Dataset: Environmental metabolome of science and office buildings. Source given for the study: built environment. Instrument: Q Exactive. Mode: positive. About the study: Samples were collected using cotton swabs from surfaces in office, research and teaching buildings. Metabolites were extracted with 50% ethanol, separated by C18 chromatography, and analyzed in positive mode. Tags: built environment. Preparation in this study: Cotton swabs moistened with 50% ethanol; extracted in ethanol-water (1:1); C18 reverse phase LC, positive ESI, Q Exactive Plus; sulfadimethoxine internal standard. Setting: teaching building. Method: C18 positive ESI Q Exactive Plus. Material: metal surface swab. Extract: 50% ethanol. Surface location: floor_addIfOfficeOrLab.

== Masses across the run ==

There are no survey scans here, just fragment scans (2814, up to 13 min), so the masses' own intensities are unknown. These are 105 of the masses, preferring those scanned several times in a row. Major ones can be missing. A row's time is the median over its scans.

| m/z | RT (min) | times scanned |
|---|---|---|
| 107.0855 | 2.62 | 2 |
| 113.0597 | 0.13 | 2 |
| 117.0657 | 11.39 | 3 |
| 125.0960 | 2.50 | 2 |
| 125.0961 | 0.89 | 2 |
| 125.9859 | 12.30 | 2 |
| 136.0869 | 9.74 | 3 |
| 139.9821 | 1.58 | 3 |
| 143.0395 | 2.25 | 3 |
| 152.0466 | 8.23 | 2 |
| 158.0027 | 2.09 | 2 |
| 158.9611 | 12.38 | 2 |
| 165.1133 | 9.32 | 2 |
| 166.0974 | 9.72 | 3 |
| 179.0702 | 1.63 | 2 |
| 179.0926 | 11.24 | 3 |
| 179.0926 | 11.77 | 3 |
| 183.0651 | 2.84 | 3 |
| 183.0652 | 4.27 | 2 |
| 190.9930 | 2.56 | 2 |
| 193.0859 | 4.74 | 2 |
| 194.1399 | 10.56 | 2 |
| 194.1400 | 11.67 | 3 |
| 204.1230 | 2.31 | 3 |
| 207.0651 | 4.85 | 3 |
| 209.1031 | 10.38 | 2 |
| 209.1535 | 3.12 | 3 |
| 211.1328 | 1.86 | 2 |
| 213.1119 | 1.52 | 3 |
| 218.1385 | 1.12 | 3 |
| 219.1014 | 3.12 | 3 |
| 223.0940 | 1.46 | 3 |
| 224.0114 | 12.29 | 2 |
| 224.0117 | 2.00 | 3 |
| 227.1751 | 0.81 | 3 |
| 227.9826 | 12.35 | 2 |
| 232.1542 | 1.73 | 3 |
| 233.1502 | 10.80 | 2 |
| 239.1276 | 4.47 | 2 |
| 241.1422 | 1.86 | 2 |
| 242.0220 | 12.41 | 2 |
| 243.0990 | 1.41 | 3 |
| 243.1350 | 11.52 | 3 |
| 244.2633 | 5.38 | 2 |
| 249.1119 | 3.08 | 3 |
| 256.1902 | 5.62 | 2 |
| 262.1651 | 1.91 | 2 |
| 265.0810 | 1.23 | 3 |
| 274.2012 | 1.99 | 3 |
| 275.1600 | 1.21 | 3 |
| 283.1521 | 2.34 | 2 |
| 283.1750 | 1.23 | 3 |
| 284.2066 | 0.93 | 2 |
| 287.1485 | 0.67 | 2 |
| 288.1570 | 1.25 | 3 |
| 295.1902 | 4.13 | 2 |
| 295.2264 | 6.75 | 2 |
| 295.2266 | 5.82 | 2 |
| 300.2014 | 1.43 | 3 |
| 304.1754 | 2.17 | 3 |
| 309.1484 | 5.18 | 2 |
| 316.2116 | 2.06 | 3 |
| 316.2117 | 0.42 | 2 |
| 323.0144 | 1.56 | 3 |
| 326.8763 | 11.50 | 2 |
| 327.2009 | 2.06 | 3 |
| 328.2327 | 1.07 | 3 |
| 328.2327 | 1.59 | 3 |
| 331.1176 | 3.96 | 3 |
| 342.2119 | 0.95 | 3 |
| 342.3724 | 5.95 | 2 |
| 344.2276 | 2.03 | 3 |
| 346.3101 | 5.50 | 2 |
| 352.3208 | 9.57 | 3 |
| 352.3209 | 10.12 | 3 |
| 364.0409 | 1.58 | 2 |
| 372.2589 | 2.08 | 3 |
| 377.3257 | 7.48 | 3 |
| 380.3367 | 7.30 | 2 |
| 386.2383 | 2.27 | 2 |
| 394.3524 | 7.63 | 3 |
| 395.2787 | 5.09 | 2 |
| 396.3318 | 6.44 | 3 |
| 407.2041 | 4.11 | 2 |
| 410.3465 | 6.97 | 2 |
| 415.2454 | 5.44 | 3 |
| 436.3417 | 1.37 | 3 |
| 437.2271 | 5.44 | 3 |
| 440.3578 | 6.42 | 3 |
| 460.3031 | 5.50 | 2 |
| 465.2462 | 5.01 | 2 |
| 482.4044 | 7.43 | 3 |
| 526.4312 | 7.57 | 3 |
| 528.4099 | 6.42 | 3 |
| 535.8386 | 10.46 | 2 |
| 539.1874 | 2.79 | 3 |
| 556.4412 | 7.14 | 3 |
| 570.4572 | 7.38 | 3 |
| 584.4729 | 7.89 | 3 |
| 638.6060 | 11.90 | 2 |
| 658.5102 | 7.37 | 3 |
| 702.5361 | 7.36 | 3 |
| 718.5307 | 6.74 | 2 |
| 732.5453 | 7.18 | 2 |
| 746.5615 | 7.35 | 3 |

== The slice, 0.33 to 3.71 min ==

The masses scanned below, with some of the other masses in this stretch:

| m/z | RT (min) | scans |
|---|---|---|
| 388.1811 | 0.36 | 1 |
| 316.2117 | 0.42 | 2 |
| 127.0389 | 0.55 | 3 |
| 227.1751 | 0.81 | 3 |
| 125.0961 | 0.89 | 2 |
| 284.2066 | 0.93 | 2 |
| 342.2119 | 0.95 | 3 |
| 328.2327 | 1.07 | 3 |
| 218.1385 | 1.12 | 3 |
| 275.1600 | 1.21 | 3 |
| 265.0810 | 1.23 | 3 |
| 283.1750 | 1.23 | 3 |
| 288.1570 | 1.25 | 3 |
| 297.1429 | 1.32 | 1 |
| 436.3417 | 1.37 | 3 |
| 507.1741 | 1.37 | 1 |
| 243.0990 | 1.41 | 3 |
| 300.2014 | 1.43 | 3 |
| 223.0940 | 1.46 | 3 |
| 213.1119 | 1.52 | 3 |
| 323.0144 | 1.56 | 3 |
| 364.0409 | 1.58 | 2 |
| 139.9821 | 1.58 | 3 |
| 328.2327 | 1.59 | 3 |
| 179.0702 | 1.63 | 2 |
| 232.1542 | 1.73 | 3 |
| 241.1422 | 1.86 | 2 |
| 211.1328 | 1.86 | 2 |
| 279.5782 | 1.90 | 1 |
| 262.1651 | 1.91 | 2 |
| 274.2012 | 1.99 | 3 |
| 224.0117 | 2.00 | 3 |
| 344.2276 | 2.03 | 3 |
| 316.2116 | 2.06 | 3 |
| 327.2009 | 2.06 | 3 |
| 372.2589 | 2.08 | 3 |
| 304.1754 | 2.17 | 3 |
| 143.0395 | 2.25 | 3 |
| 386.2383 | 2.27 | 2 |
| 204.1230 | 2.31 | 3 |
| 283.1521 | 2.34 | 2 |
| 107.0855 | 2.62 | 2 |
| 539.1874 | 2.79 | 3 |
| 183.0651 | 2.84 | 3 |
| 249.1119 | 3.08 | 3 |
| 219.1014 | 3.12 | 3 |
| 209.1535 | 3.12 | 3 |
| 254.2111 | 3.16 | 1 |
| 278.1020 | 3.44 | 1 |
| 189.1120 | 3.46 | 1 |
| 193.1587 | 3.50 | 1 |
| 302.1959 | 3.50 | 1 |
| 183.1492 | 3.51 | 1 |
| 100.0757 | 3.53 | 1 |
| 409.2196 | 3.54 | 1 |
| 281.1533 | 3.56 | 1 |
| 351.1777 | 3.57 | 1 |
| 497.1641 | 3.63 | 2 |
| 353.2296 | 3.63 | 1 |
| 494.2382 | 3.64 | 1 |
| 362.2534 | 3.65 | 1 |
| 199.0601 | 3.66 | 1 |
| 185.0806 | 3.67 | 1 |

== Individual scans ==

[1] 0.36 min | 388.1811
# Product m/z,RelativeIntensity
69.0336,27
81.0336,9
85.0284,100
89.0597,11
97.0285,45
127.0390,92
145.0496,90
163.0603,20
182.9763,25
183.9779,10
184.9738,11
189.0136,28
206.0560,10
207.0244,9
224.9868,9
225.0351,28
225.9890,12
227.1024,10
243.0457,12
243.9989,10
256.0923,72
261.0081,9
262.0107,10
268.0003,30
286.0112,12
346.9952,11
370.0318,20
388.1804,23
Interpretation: C14H30NO11+; most likely C14H26O11 as [M+NH4]+. No structure assigned. Likely class: Organooxygen compounds.

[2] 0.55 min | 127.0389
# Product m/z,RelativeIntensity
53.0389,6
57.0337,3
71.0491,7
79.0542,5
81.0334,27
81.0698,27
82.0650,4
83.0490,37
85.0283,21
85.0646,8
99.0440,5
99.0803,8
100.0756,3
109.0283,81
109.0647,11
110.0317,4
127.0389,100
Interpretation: Level 3: related to the [M+H-H2O]+ ion of 3,4-dihydroxyphenylglycol, OCC(O)c1ccc(O)c(O)c1, with -C2H2 (-26.0157 Da). Ion formula C6H7O3+. The scaffold is a hypothesis.

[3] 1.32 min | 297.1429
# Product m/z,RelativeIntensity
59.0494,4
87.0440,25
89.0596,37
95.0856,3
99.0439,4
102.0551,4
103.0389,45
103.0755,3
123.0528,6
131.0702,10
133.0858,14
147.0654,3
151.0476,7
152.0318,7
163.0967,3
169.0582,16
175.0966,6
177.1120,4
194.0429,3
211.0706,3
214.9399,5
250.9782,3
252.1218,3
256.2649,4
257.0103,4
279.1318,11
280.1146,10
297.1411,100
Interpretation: C12H22N2NaO5+; most likely C12H22N2O5 as [M+Na]+. No structure assigned. Likely class: Carboxylic acids and derivatives.

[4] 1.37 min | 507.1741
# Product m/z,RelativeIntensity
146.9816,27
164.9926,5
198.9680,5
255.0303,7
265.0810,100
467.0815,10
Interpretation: Best ion formula, uncertain: C16H38NaO12P2+.

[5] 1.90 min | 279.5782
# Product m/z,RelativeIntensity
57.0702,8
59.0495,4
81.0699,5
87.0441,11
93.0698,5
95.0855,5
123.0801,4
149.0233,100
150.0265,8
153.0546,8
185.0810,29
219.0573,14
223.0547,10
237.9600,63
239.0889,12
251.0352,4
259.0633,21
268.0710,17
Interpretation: Small ions: 57.0702 C4H9+. No confident formula. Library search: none.

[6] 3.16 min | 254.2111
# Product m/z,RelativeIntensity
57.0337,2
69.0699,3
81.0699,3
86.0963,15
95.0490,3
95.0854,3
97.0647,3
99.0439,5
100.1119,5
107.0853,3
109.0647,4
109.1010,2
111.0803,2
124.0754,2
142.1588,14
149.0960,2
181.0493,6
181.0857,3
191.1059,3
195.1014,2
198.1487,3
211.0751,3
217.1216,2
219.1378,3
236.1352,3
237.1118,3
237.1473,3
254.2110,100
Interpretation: Mass differences fit C4H8 to 198.1487. Best ion formula, uncertain: C15H28NO2+.

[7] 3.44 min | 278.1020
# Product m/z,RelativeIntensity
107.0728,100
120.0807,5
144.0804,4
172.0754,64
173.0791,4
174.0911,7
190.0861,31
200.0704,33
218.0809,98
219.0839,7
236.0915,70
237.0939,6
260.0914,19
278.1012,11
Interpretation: C14H16NO5+; most likely C14H15NO5 as [M+H]+. No structure assigned.

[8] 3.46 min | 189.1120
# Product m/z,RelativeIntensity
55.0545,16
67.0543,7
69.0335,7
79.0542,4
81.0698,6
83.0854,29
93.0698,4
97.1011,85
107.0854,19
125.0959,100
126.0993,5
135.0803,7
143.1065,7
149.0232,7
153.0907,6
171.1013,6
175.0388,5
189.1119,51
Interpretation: Ion formula C9H17O4+; adduct and structure open. May be an in-source fragment.

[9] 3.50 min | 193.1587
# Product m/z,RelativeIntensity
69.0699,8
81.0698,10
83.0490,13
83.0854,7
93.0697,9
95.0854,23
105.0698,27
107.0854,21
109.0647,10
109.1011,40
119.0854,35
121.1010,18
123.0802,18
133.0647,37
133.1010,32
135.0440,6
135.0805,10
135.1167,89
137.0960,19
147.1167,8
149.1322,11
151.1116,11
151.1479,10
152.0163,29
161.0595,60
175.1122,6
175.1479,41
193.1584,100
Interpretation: Ion formula C13H21O+; adduct and structure open.
Structure candidates for C13H20O [M+H]+, most likely first:
- Ionone, CC(=O)C=CC1C(C)=CCCC1(C)C (0.12)
- other (0.88)

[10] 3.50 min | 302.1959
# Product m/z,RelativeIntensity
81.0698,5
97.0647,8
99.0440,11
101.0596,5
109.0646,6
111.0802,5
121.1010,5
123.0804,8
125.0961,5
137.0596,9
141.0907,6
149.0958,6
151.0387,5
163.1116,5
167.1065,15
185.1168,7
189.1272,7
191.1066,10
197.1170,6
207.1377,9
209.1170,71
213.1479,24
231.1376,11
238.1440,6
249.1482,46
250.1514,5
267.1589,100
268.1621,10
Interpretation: C15H28NO5+; most likely C15H24O5 as [M+NH4]+. No structure assigned.

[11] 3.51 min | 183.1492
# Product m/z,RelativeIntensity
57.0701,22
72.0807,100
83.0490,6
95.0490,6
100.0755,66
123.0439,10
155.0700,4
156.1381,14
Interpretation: Ion formula C10H19N2O+; adduct and structure open.

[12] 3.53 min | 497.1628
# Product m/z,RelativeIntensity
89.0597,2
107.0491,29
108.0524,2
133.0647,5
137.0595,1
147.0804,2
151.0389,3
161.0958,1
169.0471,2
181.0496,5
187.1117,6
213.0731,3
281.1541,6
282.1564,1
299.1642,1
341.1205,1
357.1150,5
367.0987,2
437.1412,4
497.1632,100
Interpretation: C21H30NaO12+; most likely C21H30O12 as [M+Na]+. No structure assigned.

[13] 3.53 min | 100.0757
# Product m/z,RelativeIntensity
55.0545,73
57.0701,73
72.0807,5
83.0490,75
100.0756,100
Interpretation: Ion formula C5H10NO+; adduct and structure open.

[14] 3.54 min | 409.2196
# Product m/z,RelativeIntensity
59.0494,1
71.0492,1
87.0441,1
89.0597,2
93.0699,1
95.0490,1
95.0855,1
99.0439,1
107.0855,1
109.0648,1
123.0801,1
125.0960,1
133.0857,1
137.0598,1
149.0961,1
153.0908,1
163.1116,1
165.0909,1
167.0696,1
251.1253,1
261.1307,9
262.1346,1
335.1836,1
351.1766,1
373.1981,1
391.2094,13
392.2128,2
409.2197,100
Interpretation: C20H34NaO7+; most likely C20H34O7 as [M+Na]+. No structure assigned.

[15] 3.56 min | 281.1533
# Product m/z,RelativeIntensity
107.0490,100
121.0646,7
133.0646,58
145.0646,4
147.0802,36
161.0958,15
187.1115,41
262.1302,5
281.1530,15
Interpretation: Ion formula C19H21O2+; adduct and structure open.

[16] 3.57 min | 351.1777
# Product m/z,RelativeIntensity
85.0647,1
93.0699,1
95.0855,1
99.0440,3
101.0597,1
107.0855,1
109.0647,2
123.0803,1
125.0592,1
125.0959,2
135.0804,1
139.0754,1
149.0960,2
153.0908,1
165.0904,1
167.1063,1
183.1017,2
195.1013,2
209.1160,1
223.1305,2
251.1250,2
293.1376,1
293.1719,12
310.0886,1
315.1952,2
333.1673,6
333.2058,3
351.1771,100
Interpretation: C17H28NaO6+; most likely C17H28O6 as [M+Na]+. No structure assigned.

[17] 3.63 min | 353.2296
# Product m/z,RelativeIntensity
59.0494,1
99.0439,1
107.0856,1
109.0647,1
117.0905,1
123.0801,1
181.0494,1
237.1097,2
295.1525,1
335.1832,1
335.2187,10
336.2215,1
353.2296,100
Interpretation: C18H34NaO5+; most likely C18H34O5 as [M+Na]+. No structure assigned.

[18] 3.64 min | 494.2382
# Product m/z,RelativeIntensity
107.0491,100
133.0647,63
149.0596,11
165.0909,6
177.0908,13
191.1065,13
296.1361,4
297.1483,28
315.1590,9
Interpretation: Level 2: 1,7-bis(4-hydroxyphenyl)-5-[(2R,3R,4S,5S,6R)-3,4,5-trihydroxy-6-(hydroxymethyl)oxan-2-yl]oxyheptan-3-one | C25H32O9 | [M+NH4]+ | O=C(CCc1ccc(O)cc1)CC(CCc1ccc(O)cc1)OC1OC(CO)C(O)C(O)C1O No standard was run, so an isomer is possible.

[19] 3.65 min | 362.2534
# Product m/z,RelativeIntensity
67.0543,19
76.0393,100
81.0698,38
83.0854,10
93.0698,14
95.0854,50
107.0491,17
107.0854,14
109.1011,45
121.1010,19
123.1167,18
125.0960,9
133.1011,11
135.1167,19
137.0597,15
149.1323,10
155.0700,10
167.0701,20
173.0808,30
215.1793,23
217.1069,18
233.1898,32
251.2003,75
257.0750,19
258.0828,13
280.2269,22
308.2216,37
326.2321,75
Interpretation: C18H36NO6+; most likely C18H35NO6 as [M+H]+. No structure assigned. Likely class: Carboxylic acids and derivatives.
Structure candidates for C18H35NO6 [M+H]+, most likely first:
- O=C(O)CNC(=O)CCCCCCCC(O)C(O)CCCCCCO (in silico) (0.16)
- other (0.84)

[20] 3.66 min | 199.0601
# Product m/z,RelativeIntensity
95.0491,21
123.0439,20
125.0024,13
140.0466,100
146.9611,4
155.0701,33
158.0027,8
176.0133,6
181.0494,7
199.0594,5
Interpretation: Tentative: Syringic acid (C9H10O5, [M+H]+), COc1cc(C(=O)O)cc(OC)c1O, or a close isomer.

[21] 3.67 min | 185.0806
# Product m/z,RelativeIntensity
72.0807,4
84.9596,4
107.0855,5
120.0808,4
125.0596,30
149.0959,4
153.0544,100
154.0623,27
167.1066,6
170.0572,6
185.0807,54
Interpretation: Tentative: 3,4,5-Trimethoxyphenol (C9H12O4, [M+H]+), COc1cc(O)cc(OC)c1OC, or a close isomer.

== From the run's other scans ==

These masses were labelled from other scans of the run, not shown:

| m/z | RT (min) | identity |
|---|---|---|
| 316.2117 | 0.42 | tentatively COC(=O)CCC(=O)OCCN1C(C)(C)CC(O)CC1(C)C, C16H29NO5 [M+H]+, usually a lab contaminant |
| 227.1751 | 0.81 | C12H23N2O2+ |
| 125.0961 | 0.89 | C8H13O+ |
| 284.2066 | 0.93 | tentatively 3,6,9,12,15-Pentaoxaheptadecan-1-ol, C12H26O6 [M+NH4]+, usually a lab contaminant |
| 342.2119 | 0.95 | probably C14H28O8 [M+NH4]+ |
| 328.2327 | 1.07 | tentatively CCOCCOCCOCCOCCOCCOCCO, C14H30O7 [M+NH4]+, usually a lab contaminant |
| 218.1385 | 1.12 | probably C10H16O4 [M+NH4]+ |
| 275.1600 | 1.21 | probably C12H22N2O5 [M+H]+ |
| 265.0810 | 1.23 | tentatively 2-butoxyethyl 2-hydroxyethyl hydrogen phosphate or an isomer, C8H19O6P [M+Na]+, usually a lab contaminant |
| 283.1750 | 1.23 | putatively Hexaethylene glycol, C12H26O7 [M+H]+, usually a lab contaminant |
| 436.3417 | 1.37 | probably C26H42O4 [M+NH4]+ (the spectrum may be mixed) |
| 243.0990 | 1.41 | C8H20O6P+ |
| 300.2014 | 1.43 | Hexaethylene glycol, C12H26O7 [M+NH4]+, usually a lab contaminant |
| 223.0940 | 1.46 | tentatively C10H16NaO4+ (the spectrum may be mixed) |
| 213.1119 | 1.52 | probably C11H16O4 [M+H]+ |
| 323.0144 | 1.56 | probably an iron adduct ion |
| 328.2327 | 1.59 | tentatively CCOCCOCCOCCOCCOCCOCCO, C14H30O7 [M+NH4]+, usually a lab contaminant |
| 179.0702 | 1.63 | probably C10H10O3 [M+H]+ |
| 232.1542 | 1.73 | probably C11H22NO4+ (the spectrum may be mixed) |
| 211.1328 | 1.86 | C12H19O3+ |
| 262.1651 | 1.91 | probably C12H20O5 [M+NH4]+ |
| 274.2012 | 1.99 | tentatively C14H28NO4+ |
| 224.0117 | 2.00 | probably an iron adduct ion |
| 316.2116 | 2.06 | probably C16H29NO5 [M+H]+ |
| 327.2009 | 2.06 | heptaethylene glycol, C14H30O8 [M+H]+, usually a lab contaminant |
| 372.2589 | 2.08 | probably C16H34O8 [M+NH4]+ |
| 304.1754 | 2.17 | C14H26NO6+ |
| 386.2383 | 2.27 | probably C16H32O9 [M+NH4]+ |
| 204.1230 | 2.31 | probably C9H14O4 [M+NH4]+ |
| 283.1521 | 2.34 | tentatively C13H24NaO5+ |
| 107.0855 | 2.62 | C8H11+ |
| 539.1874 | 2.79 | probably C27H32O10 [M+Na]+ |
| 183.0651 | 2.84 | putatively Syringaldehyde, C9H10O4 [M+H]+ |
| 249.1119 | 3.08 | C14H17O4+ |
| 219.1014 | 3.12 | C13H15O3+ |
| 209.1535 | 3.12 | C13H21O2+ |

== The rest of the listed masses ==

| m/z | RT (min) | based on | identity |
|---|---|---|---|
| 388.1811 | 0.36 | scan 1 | probably C14H26O11 [M+NH4]+ |
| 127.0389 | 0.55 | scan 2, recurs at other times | C6H7O3+ (perhaps background, or a peak's tail) |
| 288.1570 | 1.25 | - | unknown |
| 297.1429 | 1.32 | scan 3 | probably C12H22N2O5 [M+Na]+ |
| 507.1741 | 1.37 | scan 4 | tentatively C16H38NaO12P2+ |
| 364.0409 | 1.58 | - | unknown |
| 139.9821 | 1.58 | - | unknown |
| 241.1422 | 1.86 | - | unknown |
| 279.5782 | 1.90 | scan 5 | unknown |
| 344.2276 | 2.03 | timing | probably [M+NH4]+ of the molecule that gives 327.2009 (heptaethylene glycol), usually a lab contaminant |
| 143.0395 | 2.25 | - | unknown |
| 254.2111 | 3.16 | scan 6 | tentatively C15H28NO2+ |
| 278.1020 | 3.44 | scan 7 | probably C14H15NO5 [M+H]+ |
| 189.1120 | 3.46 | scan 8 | C9H17O4+ |
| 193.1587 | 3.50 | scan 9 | C13H21O+ |
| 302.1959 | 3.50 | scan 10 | probably C15H24O5 [M+NH4]+ |
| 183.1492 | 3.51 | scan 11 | C10H19N2O+ |
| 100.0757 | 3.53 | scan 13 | C5H10NO+ |
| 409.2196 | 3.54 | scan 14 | probably C20H34O7 [M+Na]+ |
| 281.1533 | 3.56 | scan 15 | C19H21O2+ |
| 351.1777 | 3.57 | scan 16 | probably C17H28O6 [M+Na]+ |
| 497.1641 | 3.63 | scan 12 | probably C21H30O12 [M+Na]+ |
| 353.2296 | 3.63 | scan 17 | probably C18H34O5 [M+Na]+ |
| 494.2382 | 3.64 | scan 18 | putatively 1,7-bis(4-hydroxyphenyl)-5-[(2R,3R,4S,5S,6R)-3,4,5-trihydroxy-6-(hydroxymethyl)oxan-2-yl]oxyheptan-3-one or an isomer, C25H32O9 [M+NH4]+ |
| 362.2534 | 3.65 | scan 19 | probably C18H35NO6 [M+H]+ |
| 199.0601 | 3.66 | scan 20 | tentatively Syringic acid or an isomer, C9H10O5 [M+H]+ |
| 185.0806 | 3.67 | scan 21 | tentatively 3,4,5-Trimethoxyphenol or an isomer, C9H12O4 [M+H]+ |

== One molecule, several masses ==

- At 2.06 min, 2 masses probably come from one molecule, heptaethylene glycol (C14H30O8), usually a lab contaminant: 327.2009 [M+H]+ and 344.2276 [M+NH4]+.